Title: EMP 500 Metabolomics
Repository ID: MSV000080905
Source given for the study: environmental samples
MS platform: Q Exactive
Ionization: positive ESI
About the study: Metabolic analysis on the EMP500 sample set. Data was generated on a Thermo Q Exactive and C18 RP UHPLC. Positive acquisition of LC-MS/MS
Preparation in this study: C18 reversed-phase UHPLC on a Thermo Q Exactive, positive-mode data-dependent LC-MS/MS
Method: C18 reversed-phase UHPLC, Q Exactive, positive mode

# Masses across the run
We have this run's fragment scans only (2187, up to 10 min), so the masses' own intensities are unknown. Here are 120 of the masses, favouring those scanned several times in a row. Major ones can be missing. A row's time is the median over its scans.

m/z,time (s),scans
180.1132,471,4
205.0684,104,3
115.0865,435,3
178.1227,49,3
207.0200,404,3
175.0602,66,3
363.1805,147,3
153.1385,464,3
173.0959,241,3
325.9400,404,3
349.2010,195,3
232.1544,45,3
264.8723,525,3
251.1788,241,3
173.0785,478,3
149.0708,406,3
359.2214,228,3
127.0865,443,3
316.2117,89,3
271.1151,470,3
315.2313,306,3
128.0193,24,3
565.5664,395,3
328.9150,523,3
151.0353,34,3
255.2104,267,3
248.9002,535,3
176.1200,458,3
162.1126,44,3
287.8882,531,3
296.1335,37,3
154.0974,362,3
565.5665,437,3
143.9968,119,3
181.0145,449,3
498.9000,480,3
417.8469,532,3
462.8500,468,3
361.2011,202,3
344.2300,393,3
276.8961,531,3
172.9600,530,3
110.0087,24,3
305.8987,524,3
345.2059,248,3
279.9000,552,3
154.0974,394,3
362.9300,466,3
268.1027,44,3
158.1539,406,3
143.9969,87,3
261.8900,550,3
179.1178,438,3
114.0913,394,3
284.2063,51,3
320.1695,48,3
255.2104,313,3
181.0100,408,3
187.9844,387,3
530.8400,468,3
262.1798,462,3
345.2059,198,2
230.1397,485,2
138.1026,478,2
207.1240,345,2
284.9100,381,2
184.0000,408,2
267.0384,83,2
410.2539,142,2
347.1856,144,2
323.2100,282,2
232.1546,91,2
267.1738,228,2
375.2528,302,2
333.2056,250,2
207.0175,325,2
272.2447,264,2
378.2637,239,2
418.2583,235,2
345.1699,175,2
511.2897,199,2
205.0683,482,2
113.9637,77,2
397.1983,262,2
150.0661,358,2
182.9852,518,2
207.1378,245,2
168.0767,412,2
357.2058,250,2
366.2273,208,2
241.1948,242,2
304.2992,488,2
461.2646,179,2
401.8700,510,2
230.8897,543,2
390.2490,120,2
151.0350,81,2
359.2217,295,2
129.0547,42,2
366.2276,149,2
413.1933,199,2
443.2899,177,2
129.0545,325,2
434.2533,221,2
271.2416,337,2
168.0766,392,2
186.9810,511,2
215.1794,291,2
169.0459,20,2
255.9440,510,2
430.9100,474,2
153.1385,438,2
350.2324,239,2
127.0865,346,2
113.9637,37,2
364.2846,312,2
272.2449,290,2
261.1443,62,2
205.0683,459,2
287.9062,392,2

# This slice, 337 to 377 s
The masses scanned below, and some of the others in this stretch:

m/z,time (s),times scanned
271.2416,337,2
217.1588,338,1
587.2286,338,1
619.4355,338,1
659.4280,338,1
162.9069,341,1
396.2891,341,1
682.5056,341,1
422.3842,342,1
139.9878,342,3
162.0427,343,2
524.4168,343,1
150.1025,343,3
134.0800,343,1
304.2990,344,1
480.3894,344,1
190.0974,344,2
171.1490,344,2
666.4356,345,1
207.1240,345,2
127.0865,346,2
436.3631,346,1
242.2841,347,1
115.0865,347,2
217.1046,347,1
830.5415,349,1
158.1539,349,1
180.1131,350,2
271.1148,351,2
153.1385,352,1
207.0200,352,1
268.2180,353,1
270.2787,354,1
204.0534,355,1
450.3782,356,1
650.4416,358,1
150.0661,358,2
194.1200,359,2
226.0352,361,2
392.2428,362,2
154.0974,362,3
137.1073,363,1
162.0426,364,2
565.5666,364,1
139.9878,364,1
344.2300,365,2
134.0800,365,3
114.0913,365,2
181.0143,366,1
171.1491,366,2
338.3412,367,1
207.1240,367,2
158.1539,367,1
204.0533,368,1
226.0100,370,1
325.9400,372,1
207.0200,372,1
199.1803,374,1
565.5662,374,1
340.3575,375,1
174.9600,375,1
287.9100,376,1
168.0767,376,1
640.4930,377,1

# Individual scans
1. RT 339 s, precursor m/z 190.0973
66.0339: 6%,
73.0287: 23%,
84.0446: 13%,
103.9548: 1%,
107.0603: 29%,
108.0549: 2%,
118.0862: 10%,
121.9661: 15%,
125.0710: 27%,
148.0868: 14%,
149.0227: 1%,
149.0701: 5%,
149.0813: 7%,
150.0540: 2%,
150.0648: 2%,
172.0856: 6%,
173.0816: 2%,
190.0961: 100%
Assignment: C10H12N3O+; most likely C10H11N3O as [M+H]+. No structure assigned. (p = 0.71).
Peaks: 66.0339 C4H4N+; 84.0446 C4H6NO+; 107.0603 C6H7N2+ loss of C4H5NO; 108.0549 C5H6N3+ loss of C5H6O; 125.0710 C6H9N2O+ loss of C4H3N; 148.0868 C8H10N3+ loss of C2H2O; 149.0701 C8H9N2O+ loss of C2H3N; 190.0961 precursor
Chance of each structure for C10H11N3O [M+H]+: Cc1cc(C)n2c(=O)cc(C)nc2n1 (in silico) 0.12; none of these 0.88

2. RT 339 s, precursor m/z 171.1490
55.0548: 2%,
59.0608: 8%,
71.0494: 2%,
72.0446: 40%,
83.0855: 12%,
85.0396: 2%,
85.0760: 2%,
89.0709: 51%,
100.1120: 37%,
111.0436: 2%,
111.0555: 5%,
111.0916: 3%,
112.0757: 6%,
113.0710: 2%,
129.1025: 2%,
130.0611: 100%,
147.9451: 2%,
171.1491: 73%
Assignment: C9H19N2O+; most likely C9H18N2O as [M+H]+. No structure assigned. (p = 0.91).
Peaks: 59.0608 C2H7N2+; 72.0446 C3H6NO+ loss of C6H13N; 83.0855 C6H11+ loss of C3H8N2O; 89.0709 C3H9N2O+ loss of C6H10; 100.1120 C6H14N+ loss of C3H5NO; 112.0757 C6H10NO+ loss of C3H9N; 171.1491 precursor
Chance of each structure for C9H18N2O [M+H]+: 3-amino-N-cyclohexylpropanamide, NCCC(=O)NC1CCCCC1 0.21; 3-amino-N-(1-methylcyclopentyl)propanamide, CC1(NC(=O)CCN)CCCC1 0.05; 2-amino-N-cyclohexylpropanamide, CC(N)C(=O)NC1CCCCC1 0.03; 3-Cyclohexyl-1,1-dimethylurea, CN(C)C(=O)NC1CCCCC1 0.03; none of these 0.68

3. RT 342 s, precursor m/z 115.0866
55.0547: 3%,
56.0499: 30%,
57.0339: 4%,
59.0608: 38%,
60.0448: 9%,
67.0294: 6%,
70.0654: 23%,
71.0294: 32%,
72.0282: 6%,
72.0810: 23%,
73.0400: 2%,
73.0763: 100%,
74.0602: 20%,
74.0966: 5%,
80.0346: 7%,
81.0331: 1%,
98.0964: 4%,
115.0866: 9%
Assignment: C5H11N2O+; most likely C5H10N2O as [M+H]+. No structure assigned. (p = 0.90).
Peaks: 56.0499 C3H6N+ loss of C2H5NO; 59.0608 C2H7N2+ loss of C3H4O; 60.0448 C2H6NO+ loss of C3H5N; 67.0294 C3H3N2+; 70.0654 C4H8N+ loss of CH3NO; 72.0810 C4H10N+ loss of HNCO; 73.0763 C3H9N2+ loss of C2H2O; 74.0602 C3H8NO+ loss of C2H3N; 115.0866 precursor
Chance of each structure for C5H10N2O [M+H]+: N-(1-aminopropylidene)acetamide, CCC(N)=NC(C)=O 0.06; N-ethanimidoyl-N-methylacetamide, CC(=N)N(C)C(C)=O 0.05; none of these 0.89

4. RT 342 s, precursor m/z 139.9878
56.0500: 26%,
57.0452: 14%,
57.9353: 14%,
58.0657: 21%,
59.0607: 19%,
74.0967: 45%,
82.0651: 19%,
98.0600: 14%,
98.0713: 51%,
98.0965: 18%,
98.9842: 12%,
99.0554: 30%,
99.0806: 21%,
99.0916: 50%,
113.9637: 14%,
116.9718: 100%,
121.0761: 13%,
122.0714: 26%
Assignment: No confident match or formula.

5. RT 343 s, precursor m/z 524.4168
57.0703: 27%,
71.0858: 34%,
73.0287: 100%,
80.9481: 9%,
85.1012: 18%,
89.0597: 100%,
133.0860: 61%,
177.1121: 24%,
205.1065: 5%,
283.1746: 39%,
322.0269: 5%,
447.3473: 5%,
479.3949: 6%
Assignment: C27H58NO8+; most likely C27H54O8 as [M+NH4]+. No structure assigned. (p = 0.96). Likely class: Carboxylic acids and derivatives.
Peaks: 57.0703 C4H9+; 71.0858 C5H11+; 73.0287 C3H5O2+; 85.1012 C6H13+; 205.1065 C9H17O5+; 283.1746 C12H27O7+; 479.3949 C26H55O7+ loss of CH3NO
Chance of each structure for C27H54O8 [M+NH4]+: CCCCCCCCCCCCCCOCCOCCOCCOCCOCCOCCOC=O (in silico) 0.14; none of these 0.86

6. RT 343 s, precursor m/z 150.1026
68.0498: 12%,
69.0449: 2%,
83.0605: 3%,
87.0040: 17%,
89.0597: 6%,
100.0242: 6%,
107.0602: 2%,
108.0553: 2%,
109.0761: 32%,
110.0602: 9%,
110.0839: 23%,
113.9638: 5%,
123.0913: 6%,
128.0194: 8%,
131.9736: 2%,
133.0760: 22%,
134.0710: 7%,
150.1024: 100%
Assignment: Composition C8H12N3+; not identified further. (p = 0.99).
Peaks: 68.0498 C4H6N+ loss of C4H6N2; 69.0449 C3H5N2+ loss of C5H7N; 83.0605 C4H7N2+ loss of C4H5N; 107.0602 C6H7N2+ loss of C2H5N; 108.0553 C5H6N3+ loss of C3H6; 109.0761 C6H9N2+ loss of C2H3N; 123.0913 C7H11N2+ loss of HCN; 133.0760 C8H9N2+ loss of NH3; 134.0710 C7H8N3+ loss of CH4; 150.1024 precursor

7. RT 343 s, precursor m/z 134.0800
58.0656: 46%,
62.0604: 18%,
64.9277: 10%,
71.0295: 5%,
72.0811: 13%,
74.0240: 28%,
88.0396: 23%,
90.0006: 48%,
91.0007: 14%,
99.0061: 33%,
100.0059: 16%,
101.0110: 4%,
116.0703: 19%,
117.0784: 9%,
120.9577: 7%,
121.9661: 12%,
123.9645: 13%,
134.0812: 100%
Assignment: Losses from the precursor: H2O to 116.0703. Fragments with one fitting formula: 116.0703 C5H10NO2+, 88.0396 C3H6NO2+, 74.0240 C2H4NO2+, 72.0811 C4H10N+, 62.0604 C2H8NO+, 58.0656 C3H8N+.

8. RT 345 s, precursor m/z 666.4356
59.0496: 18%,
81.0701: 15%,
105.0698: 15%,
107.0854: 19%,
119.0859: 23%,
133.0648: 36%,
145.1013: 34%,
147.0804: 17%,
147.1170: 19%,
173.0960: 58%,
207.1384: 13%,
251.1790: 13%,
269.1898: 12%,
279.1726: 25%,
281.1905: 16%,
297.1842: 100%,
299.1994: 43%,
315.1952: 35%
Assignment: Best ion formula, uncertain: C40H60NO7+. (p = 0.63).
Peaks: 59.0496 C3H7O+; 81.0701 C6H9+; 105.0698 C8H9+; 107.0854 C8H11+; 119.0859 C9H11+; 133.0648 C9H9O+; 145.1013 C11H13+; 147.0804 C10H11O+; 147.1170 C11H15+; 173.0960 C12H13O+; 207.1384 C13H19O2+; 251.1790 C19H23+; 269.1898 C19H25O+; 281.1905 C20H25O+; 297.1842 C20H25O2+; 299.1994 C20H27O2+; 315.1952 C20H27O3+

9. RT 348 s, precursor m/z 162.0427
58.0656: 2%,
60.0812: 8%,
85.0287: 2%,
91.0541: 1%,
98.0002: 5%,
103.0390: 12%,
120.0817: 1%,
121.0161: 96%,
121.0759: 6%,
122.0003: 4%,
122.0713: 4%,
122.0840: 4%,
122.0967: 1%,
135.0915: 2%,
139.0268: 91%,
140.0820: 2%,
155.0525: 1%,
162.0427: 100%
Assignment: Reads as calcium adduct ion (CaC2H10N4O2+). (p = 0.67)

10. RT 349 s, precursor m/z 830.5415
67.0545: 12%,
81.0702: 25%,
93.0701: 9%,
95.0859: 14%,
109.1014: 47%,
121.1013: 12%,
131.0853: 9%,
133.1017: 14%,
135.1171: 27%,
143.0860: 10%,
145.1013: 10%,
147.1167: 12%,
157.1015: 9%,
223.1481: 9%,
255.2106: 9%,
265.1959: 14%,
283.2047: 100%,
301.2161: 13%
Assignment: Fragments with one fitting formula: 157.1015 C12H13+, 147.1167 C11H15+, 145.1013 C11H13+, 143.0860 C11H11+, 135.1171 C10H15+, 133.1017 C10H13+, 131.0853 C10H11+, 121.1013 C9H13+, 109.1014 C8H13+, 95.0859 C7H11+, 93.0701 C7H9+, 81.0702 C6H9+, 67.0545 C5H7+.

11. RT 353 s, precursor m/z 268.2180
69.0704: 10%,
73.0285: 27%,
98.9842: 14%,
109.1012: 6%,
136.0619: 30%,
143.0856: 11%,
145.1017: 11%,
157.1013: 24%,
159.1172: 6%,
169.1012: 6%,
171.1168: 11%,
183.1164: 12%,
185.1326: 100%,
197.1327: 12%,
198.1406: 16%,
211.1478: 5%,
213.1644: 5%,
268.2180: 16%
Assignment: No confident match or formula.

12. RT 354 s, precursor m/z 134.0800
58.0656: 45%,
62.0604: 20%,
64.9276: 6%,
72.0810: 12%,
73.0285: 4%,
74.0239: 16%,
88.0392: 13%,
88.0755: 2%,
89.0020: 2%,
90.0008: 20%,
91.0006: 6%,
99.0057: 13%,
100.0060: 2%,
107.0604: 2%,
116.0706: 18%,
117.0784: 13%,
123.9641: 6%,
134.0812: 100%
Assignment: Losses from the precursor: H2O to 116.0706, C2H6O to 88.0392. Fragments with one fitting formula: 116.0706 C5H10NO2+, 88.0392 C3H6NO2+, 74.0239 C2H4NO2+, 73.0285 C3H5O2+, 72.0810 C4H10N+, 62.0604 C2H8NO+, 58.0656 C3H8N+.

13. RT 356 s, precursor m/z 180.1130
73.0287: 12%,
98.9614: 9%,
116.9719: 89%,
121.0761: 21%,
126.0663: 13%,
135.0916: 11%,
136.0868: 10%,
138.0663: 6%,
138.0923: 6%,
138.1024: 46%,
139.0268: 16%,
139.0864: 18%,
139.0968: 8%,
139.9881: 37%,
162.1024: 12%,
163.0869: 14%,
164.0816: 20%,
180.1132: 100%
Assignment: Best ion formula, uncertain: C9H14N3O+. A better scan would help confirm this. (p = 0.79).
Peaks: 121.0761 C7H9N2+ loss of C2H5NO; 126.0663 C5H8N3O+ loss of C4H6; 135.0916 C8H11N2+ loss of CH3NO; 136.0868 C7H10N3+ loss of C2H4O; 138.0663 C6H8N3O+ loss of C3H6; 138.0923 C8H12NO+ loss of CH2N2; 138.1024 C7H12N3+ loss of C2H2O; 139.0864 C7H11N2O+ loss of C2H3N; 162.1024 C9H12N3+ loss of H2O; 163.0869 C9H11N2O+ loss of NH3; 164.0816 C8H10N3O+ loss of CH4; 180.1132 precursor

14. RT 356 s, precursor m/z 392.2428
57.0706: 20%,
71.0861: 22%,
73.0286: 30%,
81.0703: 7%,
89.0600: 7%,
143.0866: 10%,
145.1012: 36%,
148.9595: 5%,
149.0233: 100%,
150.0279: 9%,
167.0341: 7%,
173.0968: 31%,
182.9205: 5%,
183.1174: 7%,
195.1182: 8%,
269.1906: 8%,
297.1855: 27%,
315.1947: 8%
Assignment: C22H34NO5+; most likely C22H30O5 as [M+NH4]+. No structure assigned. (p = 0.83).
Peaks: 57.0706 C4H9+; 71.0861 C5H11+; 73.0286 C3H5O2+; 81.0703 C6H9+; 145.1012 C11H13+; 149.0233 C8H5O3+; 167.0341 C8H7O4+; 173.0968 C12H13O+; 183.1174 C14H15+; 269.1906 C19H25O+; 297.1855 C20H25O2+; 315.1947 C20H27O3+ loss of C2H7NO2

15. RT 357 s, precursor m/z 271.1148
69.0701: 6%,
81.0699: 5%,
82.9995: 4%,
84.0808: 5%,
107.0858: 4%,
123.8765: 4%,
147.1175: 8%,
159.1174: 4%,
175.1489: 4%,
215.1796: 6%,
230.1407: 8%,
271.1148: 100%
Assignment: Reads as inorganic or metal-containing ion. A better scan would help confirm this. (p = 0.78)

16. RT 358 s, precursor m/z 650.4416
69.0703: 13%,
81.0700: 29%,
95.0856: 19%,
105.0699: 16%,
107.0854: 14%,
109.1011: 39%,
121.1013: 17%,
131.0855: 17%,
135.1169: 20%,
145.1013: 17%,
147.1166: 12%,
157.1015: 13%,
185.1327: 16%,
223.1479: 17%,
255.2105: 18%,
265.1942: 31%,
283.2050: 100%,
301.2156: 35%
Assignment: Best ion formula, uncertain: C40H60NO6+. (p = 0.70).
Peaks: 69.0703 C5H9+; 81.0700 C6H9+; 95.0856 C7H11+; 105.0699 C8H9+; 107.0854 C8H11+; 109.1011 C8H13+; 121.1013 C9H13+; 131.0855 C10H11+; 135.1169 C10H15+; 145.1013 C11H13+; 147.1166 C11H15+; 157.1015 C12H13+; 185.1327 C14H17+; 223.1479 C17H19+; 255.2105 C19H27+; 265.1942 C20H25+; 283.2050 C20H27O+; 301.2156 C20H29O2+

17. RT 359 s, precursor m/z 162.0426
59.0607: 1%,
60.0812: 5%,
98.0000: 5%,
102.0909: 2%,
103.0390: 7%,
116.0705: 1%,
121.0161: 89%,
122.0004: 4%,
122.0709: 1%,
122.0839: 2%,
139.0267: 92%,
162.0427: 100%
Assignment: Reads as calcium adduct ion (CaC2H10N4O2+). (p = 0.67)

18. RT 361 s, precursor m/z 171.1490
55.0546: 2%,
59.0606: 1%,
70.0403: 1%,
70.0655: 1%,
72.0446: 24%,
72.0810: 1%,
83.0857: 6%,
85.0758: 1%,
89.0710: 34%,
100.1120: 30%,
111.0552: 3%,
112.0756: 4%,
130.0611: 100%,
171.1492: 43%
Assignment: C9H19N2O+; most likely C9H18N2O as [M+H]+. No structure assigned.

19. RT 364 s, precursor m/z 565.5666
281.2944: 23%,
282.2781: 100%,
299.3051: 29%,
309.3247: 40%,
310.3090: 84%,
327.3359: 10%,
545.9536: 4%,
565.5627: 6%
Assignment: [M+H]+ of C36H72N2O2; probably N-[2-(hexadecanoylamino)ethyl]octadecanamide, CCCCCCCCCCCCCCCCCC(=O)NCCNC(=O)CCCCCCCCCCCCCCC or a near isomer. (p = 0.73). Likely class: Fatty Acyls.
Peaks: 281.2944 C18H37N2+; 282.2781 C18H36NO+; 299.3051 C18H39N2O+; 310.3090 C20H40NO+; 327.3359 C20H43N2O+; 565.5627 precursor

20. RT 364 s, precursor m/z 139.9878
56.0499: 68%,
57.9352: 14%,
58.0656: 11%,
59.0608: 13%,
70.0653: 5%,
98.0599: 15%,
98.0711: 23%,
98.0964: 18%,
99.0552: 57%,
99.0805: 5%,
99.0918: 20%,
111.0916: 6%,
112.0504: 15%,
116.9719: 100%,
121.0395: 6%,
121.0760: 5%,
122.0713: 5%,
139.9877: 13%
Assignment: No annotation.

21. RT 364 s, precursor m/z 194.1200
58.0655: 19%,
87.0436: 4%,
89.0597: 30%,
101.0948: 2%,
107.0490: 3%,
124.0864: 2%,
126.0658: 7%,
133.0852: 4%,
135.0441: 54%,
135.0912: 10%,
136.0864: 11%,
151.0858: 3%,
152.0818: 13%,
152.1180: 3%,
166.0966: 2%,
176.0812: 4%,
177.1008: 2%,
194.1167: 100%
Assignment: C11H16NO2+; most likely C11H15NO2 as [M+H]+. No structure assigned. (p = 0.88).
Peaks: 58.0655 C3H8N+; 87.0436 C4H7O2+; 107.0490 C7H7O+ loss of C4H9NO; 135.0441 C8H7O2+ loss of C3H9N; 194.1167 precursor

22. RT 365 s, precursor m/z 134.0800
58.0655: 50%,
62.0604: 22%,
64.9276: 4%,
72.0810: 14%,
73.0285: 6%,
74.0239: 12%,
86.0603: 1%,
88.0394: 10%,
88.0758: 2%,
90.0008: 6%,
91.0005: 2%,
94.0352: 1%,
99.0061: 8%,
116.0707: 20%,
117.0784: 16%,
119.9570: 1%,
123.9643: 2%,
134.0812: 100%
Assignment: Losses from the precursor: H2O to 116.0707, C2H6O to 88.0394. Fragments with one fitting formula: 116.0707 C5H10NO2+, 88.0394 C3H6NO2+, 74.0239 C2H4NO2+, 73.0285 C3H5O2+, 72.0810 C4H10N+, 62.0604 C2H8NO+, 58.0655 C3H8N+.

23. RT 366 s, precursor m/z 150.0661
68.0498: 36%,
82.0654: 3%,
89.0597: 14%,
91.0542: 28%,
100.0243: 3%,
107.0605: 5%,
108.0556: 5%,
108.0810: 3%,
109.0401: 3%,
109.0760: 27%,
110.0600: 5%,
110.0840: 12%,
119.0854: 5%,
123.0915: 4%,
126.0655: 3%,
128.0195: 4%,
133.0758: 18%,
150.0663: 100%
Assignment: Best ion formula, uncertain: C7H8N3O+.

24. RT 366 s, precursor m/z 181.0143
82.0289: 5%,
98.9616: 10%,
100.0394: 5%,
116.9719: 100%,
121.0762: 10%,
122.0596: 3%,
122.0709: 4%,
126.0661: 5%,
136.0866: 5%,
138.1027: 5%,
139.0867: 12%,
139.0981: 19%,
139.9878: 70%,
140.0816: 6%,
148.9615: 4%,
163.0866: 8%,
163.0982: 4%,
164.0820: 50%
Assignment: Reads as inorganic or metal-containing ion. A better scan would help confirm this. (p = 0.78)

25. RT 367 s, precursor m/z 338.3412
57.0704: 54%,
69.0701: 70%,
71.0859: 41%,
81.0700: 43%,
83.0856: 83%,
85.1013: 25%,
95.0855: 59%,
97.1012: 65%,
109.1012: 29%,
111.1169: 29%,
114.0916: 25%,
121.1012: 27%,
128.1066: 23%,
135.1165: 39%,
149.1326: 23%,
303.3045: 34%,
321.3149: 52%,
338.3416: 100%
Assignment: C22H44NO+; most likely C22H43NO as [M+H]+. No structure assigned. (p = 0.93). Likely class: Fatty Acyls.
Peaks: 57.0704 C4H9+; 69.0701 C5H9+; 71.0859 C5H11+; 81.0700 C6H9+; 83.0856 C6H11+; 85.1013 C6H13+; 95.0855 C7H11+; 97.1012 C7H13+; 109.1012 C8H13+; 111.1169 C8H15+; 114.0916 C6H12NO+; 121.1012 C9H13+; 128.1066 C7H14NO+; 135.1165 C10H15+; 149.1326 C11H17+; 303.3045 C22H39+ loss of H2O + NH3; 321.3149 C22H41O+ loss of NH3; 338.3416 precursor

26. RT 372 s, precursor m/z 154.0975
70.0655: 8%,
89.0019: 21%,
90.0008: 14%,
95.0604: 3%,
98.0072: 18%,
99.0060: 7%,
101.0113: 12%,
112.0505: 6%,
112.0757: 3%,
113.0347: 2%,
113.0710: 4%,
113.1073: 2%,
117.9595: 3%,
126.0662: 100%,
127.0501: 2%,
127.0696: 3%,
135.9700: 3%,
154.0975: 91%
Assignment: C7H12N3O+; most likely C7H11N3O as [M+H]+. No structure assigned. (p = 0.80).
Peaks: 70.0655 C4H8N+ loss of C3H4N2O; 112.0505 C4H6N3O+ loss of C3H6; 126.0662 C5H8N3O+ loss of C2H4; 154.0975 precursor

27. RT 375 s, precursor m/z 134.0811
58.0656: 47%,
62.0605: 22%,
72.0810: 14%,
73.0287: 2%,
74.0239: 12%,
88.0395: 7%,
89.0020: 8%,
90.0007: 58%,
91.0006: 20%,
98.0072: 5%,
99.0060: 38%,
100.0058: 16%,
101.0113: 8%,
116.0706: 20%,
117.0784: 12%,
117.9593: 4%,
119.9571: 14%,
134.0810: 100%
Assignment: C5H12NO3+; most likely C5H11NO3 as [M+H]+. No structure assigned.

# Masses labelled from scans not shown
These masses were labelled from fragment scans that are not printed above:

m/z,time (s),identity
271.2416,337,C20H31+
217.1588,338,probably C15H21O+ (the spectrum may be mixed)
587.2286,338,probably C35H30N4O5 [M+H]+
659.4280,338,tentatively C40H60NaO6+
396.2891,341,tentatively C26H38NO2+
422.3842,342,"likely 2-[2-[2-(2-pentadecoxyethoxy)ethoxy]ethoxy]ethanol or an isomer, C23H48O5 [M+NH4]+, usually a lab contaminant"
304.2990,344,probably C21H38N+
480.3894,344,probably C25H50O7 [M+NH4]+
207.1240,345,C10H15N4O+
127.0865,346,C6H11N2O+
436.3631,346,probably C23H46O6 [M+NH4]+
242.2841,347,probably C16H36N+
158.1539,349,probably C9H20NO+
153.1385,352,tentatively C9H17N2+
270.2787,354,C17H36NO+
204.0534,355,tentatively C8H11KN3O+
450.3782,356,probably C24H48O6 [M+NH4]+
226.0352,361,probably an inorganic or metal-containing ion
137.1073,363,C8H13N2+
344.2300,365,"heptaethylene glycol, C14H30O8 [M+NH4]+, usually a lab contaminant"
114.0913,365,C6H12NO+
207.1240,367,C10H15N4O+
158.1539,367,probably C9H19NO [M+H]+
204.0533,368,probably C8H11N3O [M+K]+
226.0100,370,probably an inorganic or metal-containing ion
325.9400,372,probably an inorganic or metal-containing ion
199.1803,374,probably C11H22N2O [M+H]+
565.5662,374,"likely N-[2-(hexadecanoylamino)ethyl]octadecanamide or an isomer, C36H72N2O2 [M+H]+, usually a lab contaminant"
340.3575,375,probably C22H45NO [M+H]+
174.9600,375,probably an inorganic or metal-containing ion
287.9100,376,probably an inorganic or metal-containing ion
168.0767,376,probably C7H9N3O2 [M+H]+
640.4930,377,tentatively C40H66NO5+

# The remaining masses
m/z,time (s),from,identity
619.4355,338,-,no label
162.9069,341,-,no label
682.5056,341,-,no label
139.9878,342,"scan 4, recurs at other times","no label (perhaps background, or a peak's tail)"
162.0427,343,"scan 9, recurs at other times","probably a calcium adduct ion (perhaps background, or a peak's tail)"
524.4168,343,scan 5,probably C27H54O8 [M+NH4]+
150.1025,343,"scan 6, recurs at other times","C8H12N3+ (perhaps background, or a peak's tail)"
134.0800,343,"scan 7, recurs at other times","no label (perhaps background, or a peak's tail)"
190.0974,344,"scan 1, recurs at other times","probably C10H11N3O [M+H]+ (perhaps background, or a peak's tail)"
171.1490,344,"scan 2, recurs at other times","probably C9H18N2O [M+H]+ (perhaps background, or a peak's tail)"
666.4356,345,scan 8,tentatively C40H60NO7+
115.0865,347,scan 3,probably C5H10N2O [M+H]+
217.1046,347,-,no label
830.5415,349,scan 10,no label
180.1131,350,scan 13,tentatively C9H14N3O+
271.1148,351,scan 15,probably an inorganic or metal-containing ion
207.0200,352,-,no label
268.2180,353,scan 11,no label
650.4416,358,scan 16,tentatively C40H60NO6+
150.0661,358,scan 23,tentatively C7H8N3O+
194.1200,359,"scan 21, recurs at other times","probably C11H15NO2 [M+H]+ (perhaps background, or a peak's tail)"
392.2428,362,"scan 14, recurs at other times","probably C22H30O5 [M+NH4]+ (perhaps background, or a peak's tail)"
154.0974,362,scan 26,probably C7H11N3O [M+H]+
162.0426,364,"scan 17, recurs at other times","probably a calcium adduct ion (perhaps background, or a peak's tail)"
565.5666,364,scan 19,"likely N-[2-(hexadecanoylamino)ethyl]octadecanamide or an isomer, C36H72N2O2 [M+H]+, usually a lab contaminant"
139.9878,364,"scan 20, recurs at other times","no label (perhaps background, or a peak's tail)"
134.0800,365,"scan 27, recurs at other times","probably C5H11NO3 [M+H]+ (perhaps background, or a peak's tail)"
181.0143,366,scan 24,probably an inorganic or metal-containing ion
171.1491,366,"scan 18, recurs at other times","probably C9H18N2O [M+H]+ (perhaps background, or a peak's tail)"
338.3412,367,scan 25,probably C22H43NO [M+H]+
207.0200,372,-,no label